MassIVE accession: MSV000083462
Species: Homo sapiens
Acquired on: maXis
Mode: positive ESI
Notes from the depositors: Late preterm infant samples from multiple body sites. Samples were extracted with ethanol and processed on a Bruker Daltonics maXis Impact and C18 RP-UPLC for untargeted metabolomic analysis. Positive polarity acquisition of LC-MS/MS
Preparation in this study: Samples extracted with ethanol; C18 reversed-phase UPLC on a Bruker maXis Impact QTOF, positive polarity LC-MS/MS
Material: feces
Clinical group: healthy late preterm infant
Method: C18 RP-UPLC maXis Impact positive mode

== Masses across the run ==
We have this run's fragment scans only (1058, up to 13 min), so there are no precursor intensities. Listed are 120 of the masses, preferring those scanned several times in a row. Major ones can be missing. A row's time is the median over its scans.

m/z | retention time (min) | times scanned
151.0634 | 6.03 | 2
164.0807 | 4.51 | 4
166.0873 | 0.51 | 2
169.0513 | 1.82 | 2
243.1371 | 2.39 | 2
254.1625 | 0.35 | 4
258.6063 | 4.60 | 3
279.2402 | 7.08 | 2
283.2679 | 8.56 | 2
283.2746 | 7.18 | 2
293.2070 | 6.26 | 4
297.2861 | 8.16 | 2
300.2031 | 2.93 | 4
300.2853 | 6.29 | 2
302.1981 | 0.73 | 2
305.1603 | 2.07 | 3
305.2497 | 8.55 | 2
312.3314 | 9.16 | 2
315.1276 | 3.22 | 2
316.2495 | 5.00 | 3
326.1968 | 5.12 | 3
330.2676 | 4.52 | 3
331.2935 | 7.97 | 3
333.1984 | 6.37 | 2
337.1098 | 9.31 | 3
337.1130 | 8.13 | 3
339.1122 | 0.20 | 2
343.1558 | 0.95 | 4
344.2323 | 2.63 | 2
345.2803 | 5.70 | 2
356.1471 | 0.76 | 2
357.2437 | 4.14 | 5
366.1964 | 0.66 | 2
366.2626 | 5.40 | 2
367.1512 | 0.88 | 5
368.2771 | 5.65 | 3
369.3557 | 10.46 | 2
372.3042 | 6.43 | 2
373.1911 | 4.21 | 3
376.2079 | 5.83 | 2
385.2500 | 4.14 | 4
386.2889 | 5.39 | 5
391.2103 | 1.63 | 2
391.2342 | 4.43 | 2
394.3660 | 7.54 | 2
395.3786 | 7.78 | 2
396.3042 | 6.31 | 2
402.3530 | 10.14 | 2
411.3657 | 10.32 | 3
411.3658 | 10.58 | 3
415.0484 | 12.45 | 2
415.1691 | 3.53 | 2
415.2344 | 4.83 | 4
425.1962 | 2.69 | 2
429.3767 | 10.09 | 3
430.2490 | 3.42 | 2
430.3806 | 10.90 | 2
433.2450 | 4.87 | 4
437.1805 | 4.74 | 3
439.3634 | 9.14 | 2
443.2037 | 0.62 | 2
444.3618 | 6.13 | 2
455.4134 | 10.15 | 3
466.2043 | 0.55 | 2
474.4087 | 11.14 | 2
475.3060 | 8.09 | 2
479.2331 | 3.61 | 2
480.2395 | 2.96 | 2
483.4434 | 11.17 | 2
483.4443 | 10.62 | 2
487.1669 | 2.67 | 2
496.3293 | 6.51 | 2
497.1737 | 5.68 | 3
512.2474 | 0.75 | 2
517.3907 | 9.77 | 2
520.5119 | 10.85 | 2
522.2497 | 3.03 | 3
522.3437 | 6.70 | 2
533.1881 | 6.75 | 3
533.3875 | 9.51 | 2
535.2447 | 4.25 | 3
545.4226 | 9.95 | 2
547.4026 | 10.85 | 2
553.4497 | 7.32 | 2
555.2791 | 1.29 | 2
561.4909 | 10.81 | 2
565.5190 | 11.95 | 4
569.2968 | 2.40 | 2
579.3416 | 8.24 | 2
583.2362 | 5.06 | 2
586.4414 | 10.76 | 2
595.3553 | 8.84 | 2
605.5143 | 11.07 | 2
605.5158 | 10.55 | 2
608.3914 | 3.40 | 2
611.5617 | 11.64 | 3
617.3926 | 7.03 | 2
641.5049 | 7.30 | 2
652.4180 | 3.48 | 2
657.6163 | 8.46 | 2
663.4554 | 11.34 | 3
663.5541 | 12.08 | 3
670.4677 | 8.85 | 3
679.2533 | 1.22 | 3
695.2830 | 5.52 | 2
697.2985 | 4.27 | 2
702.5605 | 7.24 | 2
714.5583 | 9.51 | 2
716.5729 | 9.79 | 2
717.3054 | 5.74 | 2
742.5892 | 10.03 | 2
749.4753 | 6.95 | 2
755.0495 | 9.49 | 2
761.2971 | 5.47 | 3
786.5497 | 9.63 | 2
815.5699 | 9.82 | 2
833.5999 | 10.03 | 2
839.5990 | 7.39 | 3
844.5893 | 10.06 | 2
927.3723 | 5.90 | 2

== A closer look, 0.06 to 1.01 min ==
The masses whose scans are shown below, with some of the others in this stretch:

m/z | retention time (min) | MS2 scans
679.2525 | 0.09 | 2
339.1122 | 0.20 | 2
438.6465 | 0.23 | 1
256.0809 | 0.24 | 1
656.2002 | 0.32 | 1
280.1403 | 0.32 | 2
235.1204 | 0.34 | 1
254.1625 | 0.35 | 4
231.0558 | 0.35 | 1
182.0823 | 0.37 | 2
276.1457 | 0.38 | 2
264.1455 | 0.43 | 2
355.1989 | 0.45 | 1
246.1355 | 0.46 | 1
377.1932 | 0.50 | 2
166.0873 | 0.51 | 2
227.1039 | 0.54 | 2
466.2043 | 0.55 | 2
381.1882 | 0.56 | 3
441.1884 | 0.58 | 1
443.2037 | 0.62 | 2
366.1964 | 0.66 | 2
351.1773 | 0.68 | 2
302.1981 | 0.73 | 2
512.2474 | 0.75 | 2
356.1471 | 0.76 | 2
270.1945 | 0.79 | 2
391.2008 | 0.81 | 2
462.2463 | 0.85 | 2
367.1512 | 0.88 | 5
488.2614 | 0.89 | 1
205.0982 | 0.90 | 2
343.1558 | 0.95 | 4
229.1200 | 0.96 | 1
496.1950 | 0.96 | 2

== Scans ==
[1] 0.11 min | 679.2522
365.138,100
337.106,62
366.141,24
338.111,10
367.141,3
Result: Tentative formulas, best first: C29H43O18+, score 0.24.

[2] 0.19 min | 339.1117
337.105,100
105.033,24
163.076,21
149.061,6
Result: Tentatively Diethylene glycol dibenzoate, O=C(OCCOCCOC(=O)c1ccccc1)c1ccccc1 (C18H18O5, [M+Na]+). The selected precursor is its M+2 isotope peak. Confidence 0.69.

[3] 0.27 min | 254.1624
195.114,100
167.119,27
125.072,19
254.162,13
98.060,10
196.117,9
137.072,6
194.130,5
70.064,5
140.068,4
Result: Tentatively Verpacamide A, NC(N)=NCCCC1NC(=O)C2CCCN2C1=O or a related isomer (C11H19N5O2, [M+H]+). Confidence 0.68. Likely class: Carboxylic acids and derivatives.
Peaks:
m/z 70.064 C4H8N+
m/z 98.060 C5H8NO+
m/z 125.072 C6H9N2O+
m/z 137.072 C7H9N2O+
m/z 167.119 C9H15N2O+
m/z 194.130 C10H16N3O+
m/z 195.114 C10H15N2O2+
m/z 254.162 C11H20N5O2+ (precursor)

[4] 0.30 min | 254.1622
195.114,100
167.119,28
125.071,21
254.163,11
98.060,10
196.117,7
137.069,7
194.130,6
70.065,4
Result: Tentatively Verpacamide A, NC(N)=NCCCC1NC(=O)C2CCCN2C1=O or a related isomer (C11H19N5O2, [M+H]+). Confidence 0.67. Likely class: Carboxylic acids and derivatives.
Peaks:
m/z 98.060 C5H8NO+
m/z 125.071 C6H9N2O+
m/z 167.119 C9H15N2O+
m/z 194.130 C10H16N3O+
m/z 195.114 C10H15N2O2+
m/z 254.163 C11H20N5O2+ (precursor)

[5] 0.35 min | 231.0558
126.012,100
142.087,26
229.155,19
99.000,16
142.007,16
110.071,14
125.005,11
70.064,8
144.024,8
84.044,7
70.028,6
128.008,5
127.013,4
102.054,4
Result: Tentative formulas, best first: C7H11N4O3S+, score 0.17. Small ions: 70.064 C4H8N+, 70.028 C3H4NO+.

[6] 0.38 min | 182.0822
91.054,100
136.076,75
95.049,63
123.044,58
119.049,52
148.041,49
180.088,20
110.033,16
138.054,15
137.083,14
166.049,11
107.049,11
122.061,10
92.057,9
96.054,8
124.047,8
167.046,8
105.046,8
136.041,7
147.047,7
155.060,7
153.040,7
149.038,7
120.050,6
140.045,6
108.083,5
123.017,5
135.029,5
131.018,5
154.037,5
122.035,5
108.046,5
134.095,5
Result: Likely Tyrosine, NC(Cc1ccc(O)cc1)C(=O)O (C9H11NO3, [M+H]+). Confidence 0.84. Likely class: Carboxylic acids and derivatives.
Peaks:
m/z 91.054 C7H7+ benzyl/tropylium
m/z 95.049 C6H7O+ (*c1ccc(O)cc1)
m/z 107.049 C7H7O+ hydroxybenzyl
m/z 108.046 C6H6NO+
m/z 108.083 C7H10N+
m/z 119.049 C8H7O+
m/z 122.061 C7H8NO+
m/z 123.044 C7H7O2+
m/z 136.041 C7H6NO2+
m/z 136.076 C8H10NO+ tyrosine immonium
m/z 138.054 C7H8NO2+
m/z 148.041 C8H6NO2+
m/z 166.049 C8H8NO3+
Candidates for C9H11NO3 [M+H]+, with the chance of each:
Tyrosine, NC(Cc1ccc(O)cc1)C(=O)O 0.84
not listed 0.16

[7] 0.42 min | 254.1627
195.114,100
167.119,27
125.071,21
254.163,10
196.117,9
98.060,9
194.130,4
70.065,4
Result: Tentatively Verpacamide A, NC(N)=NCCCC1NC(=O)C2CCCN2C1=O or a related isomer (C11H19N5O2, [M+H]+). Confidence 0.68. Likely class: Carboxylic acids and derivatives.
Peaks:
m/z 98.060 C5H8NO+
m/z 125.071 C6H9N2O+
m/z 167.119 C9H15N2O+
m/z 194.130 C10H16N3O+
m/z 195.114 C10H15N2O2+
m/z 254.163 C11H20N5O2+ (precursor)

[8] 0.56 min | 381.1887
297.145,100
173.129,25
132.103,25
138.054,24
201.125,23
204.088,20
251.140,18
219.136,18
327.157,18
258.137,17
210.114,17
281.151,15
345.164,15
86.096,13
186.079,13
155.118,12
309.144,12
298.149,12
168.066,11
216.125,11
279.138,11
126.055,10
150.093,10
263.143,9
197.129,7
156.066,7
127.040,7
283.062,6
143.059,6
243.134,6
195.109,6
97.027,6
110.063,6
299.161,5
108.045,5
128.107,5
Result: Ion C15H29N2O9+, likely [M+H]+ of C15H28N2O9; structure open. Confidence 0.89. Likely class: Carboxylic acids and derivatives.
Peaks:
m/z 86.096 C5H12N+
m/z 108.045 C6H6NO+
m/z 126.055 C6H8NO2+
m/z 127.040 C6H7O3+
m/z 128.107 C7H14NO+
m/z 132.103 C6H14NO2+
m/z 138.054 C7H8NO2+
m/z 150.093 C9H12NO+
m/z 155.118 C8H15N2O+
m/z 156.066 C7H10NO3+
m/z 168.066 C8H10NO3+
m/z 173.129 C8H17N2O2+
m/z 186.079 C8H12NO4+
m/z 197.129 C10H17N2O2+
m/z 201.125 C9H17N2O3+
m/z 204.088 C8H14NO5+
m/z 216.125 C10H18NO4+
m/z 219.136 C9H19N2O4+
m/z 243.134 C11H19N2O4+
m/z 251.140 C13H19N2O3+
m/z 258.137 C12H20NO5+
m/z 263.143 C14H19N2O3+
m/z 279.138 C14H19N2O4+
m/z 281.151 C14H21N2O4+
m/z 297.145 C14H21N2O5+
m/z 299.161 C14H23N2O5+
m/z 327.157 C15H23N2O6+
m/z 345.164 C15H25N2O7+

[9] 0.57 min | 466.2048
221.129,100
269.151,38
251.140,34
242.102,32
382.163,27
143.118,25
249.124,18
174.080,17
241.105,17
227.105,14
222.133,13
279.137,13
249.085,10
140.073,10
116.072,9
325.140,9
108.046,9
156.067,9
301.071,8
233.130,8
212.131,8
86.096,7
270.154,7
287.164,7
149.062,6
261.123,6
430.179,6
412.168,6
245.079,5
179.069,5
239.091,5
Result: Best ion formula, uncertain: C18H32N3O11+. Confidence 0.52.
Peaks:
m/z 86.096 C5H12N+
m/z 108.046 C6H6NO+
m/z 116.072 C5H10NO2+
m/z 140.073 C7H10NO2+
m/z 143.118 C7H15N2O+
m/z 149.062 C9H9O2+
m/z 156.067 C7H10NO3+
m/z 179.069 C5H11N2O5+
m/z 212.131 C11H18NO3+
m/z 221.129 C12H17N2O2+
m/z 227.105 C10H15N2O4+
m/z 233.130 C13H17N2O2+
m/z 241.105 C7H17N2O7+
m/z 245.079 C9H13N2O6+
m/z 249.124 C13H17N2O3+
m/z 251.140 C13H19N2O3+
m/z 269.151 C13H21N2O4+
m/z 325.140 C15H21N2O6+
m/z 382.163 C17H24N3O7+

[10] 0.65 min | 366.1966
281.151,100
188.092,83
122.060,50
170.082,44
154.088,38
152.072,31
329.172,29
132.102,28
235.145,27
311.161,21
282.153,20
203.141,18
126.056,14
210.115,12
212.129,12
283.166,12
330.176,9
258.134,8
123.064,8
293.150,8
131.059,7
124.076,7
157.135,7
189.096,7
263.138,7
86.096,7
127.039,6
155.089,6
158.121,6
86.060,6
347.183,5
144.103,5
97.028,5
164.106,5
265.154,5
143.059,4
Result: Small ions: 86.096 C5H12N+, 86.060 C4H8NO+.

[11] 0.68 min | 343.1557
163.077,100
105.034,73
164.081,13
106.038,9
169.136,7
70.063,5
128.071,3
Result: Tentatively Di(propylene glycol) dibenzoate, CC(COCC(C)OC(=O)c1ccccc1)OC(=O)c1ccccc1 (C20H22O5, [M+H]+). Confidence 0.61. Likely class: Benzene and substituted derivatives.
Peaks:
m/z 105.034 C7H5O+
m/z 163.077 C10H11O2+
Candidates for C20H22O5 [M+H]+, with the chance of each:
Di(propylene glycol) dibenzoate, CC(COCC(C)OC(=O)c1ccccc1)OC(=O)c1ccccc1 0.61
2-(2-benzoyloxypropoxy)propyl benzoate, CC(COC(=O)c1ccccc1)OCC(C)OC(=O)c1ccccc1 0.11
3-(3-benzoyloxypropoxy)propyl benzoate, O=C(OCCCOCCCOC(=O)c1ccccc1)c1ccccc1 0.10
2-(1-benzoyloxypropan-2-yloxy)propyl benzoate, CC(COC(=O)c1ccccc1)OC(C)COC(=O)c1ccccc1 0.09
not listed 0.09

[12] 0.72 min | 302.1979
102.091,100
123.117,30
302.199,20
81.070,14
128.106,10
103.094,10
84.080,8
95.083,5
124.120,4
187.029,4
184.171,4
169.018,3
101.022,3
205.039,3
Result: Tentatively CC1(C)CC(OC(=O)CCC(=O)O)CC(C)(C)N1CCO (C15H27NO5, [M+H]+). Confidence 0.65.
Peaks:
m/z 81.070 C6H9+
m/z 84.080 C5H10N+
m/z 102.091 C5H12NO+
m/z 123.117 C9H15+
m/z 128.106 C7H14NO+
m/z 302.199 C15H28NO5+ (precursor)
Candidates for C15H27NO5 [M+H]+, with the chance of each:
CC1(C)CC(OC(=O)CCC(=O)O)CC(C)(C)N1CCO 0.65
CC1(C)CC(O)CC(C)(C)N1CCOC(=O)CCC(=O)O 0.05
CCON1C(C)(C)CC(OC(=O)CCC(=O)O)CC1(C)C 0.04
CC(O)N1C(C)(C)CC(OC(=O)CCC(=O)O)CC1(C)C 0.03
not listed 0.23

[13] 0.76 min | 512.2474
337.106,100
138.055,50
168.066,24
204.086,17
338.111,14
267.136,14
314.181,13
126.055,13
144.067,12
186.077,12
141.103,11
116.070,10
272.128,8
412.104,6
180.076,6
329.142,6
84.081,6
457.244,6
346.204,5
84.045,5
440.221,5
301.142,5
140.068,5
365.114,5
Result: Small ions: 116.070 C5H10NO2+, 84.081 C5H10N+.

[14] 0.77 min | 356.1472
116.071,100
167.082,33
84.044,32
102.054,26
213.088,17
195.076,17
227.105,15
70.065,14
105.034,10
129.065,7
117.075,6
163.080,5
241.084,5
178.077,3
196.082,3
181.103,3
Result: Ion C15H22N3O7+, likely [M+H]+ of C15H21N3O7; structure open. Confidence 0.71.
Peaks:
m/z 70.065 C4H8N+
m/z 84.044 C4H6NO+
m/z 102.054 C4H8NO2+
m/z 105.034 C7H5O+
m/z 116.071 C5H10NO2+
m/z 129.065 C5H9N2O2+
m/z 167.082 C8H11N2O2+
m/z 195.076 C9H11N2O3+
m/z 213.088 C9H13N2O4+
m/z 227.105 C10H15N2O4+
m/z 241.084 C10H13N2O5+
Candidates, with the chance of each:
Glu-Glu-Pro, NC(CCC(=O)O)C(=O)NC(CCC(=O)O)C(=O)N1CCCC1C(=O)O as [M+H-H2O]+ 0.18
O=C(O)CCC(NC(=O)C1CCC(=O)N1)C(=O)N1CCCC1C(=O)O as [M+H]+ (in silico) 0.13
not listed 0.69

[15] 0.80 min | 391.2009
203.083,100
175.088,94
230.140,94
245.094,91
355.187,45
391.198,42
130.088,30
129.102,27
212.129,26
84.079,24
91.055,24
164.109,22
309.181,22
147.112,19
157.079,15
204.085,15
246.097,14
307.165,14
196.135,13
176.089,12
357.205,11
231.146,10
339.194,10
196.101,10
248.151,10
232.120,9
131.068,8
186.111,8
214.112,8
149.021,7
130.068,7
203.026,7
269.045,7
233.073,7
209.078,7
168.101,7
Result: Ion C19H27N4O5+, likely [M+H]+ of C19H26N4O5; structure open. Confidence 0.78.
Peaks:
m/z 84.079 C5H10N+
m/z 91.055 C7H7+
m/z 129.102 C6H13N2O+
m/z 130.088 C6H12NO2+
m/z 147.112 C6H15N2O2+
m/z 149.021 C3H5N2O5+
m/z 164.109 C10H14NO+
m/z 168.101 C4H14N3O4+
m/z 175.088 C10H11N2O+
m/z 196.135 C11H18NO2+
m/z 203.083 C11H11N2O2+
m/z 212.129 C11H18NO3+
m/z 230.140 C11H20NO4+
m/z 232.120 C10H18NO5+
m/z 245.094 C13H13N2O3+
m/z 248.151 C11H22NO5+
m/z 307.165 C16H23N2O4+
m/z 309.181 C16H25N2O4+
m/z 391.198 C19H27N4O5+ (precursor)
Candidates for C19H26N4O5 [M+H]+, with the chance of each:
NCCCCC(NC(=O)CC1NC(=O)C(Cc2ccccc2)NC1=O)C(=O)O (in silico) 0.15
not listed 0.85

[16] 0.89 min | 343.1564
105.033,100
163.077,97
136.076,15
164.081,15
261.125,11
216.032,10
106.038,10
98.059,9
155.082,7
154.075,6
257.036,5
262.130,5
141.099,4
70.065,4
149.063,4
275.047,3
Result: Tentatively Di(propylene glycol) dibenzoate, CC(COCC(C)OC(=O)c1ccccc1)OC(=O)c1ccccc1 or a related isomer (C20H22O5, [M+H]+). A better scan would help confirm this. Confidence 0.62.
Peaks:
m/z 105.033 C7H5O+
m/z 163.077 C10H11O2+
Candidates for C20H22O5 [M+H]+, with the chance of each:
Di(propylene glycol) dibenzoate, CC(COCC(C)OC(=O)c1ccccc1)OC(=O)c1ccccc1 0.28
2-(2-benzoyloxypropoxy)propyl benzoate, CC(COC(=O)c1ccccc1)OCC(C)OC(=O)c1ccccc1 0.17
3-(3-benzoyloxypropoxy)propyl benzoate, O=C(OCCCOCCCOC(=O)c1ccccc1)c1ccccc1 0.09
not listed 0.46

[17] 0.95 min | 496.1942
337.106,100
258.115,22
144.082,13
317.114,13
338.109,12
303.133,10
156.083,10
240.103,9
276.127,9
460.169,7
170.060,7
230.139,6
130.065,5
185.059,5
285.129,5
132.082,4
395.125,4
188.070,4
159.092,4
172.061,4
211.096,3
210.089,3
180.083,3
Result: Best ion formula, uncertain: C22H30N3O10+. Confidence 0.54.
Peaks:
m/z 130.065 C9H8N+
m/z 132.082 C9H10N+
m/z 144.082 C10H10N+
m/z 156.083 C11H10N+
m/z 170.060 C11H8NO+
m/z 230.139 C11H20NO4+
m/z 240.103 C15H14NO2+
m/z 258.115 C15H16NO3+
m/z 276.127 C15H18NO4+
m/z 317.114 C16H17N2O5+
m/z 460.169 C22H26N3O8+

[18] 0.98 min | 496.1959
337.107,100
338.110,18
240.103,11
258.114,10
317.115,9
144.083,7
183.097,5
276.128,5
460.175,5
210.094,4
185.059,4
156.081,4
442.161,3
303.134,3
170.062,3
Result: Tentative formulas, best first: C22H30N3O10+, score 0.14.

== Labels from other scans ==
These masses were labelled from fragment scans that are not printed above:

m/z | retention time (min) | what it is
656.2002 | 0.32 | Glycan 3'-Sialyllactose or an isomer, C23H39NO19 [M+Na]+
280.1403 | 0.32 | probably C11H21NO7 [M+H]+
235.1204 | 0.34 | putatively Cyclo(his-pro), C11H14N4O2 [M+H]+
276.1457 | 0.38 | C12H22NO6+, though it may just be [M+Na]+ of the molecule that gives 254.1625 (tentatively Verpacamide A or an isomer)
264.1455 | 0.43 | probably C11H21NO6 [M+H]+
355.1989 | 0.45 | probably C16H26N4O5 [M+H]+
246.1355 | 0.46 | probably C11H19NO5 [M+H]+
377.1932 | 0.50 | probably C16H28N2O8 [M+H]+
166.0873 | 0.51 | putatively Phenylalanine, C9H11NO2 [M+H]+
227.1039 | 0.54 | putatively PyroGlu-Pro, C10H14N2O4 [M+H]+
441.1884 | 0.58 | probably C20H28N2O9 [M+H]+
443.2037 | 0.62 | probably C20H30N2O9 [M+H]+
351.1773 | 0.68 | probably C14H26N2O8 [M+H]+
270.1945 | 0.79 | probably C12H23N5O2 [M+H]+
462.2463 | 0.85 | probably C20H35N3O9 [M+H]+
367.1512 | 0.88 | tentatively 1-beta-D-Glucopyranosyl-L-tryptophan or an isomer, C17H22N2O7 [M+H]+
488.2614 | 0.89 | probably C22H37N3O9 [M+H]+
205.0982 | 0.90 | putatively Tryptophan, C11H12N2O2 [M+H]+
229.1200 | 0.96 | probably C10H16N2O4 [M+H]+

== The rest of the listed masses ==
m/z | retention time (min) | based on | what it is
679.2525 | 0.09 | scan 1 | no label
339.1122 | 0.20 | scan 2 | perhaps an isotope peak of C18H18NaO5+
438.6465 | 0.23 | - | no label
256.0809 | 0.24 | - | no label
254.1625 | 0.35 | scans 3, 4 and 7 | tentatively Verpacamide A or an isomer, C11H19N5O2 [M+H]+
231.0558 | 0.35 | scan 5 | no label
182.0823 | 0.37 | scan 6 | likely Tyrosine, C9H11NO3 [M+H]+
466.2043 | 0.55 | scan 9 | tentatively C18H32N3O11+
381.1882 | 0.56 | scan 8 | probably C15H28N2O9 [M+H]+
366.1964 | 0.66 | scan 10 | no label
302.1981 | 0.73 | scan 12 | tentatively CC1(C)CC(OC(=O)CCC(=O)O)CC(C)(C)N1CCO, C15H27NO5 [M+H]+, usually a lab contaminant
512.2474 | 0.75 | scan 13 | no label
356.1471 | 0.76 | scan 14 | probably C15H21N3O7 [M+H]+
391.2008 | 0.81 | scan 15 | probably C19H26N4O5 [M+H]+
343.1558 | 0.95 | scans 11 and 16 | tentatively Di(propylene glycol) dibenzoate, C20H22O5 [M+H]+, usually a lab contaminant
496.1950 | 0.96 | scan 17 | tentatively C22H30N3O10+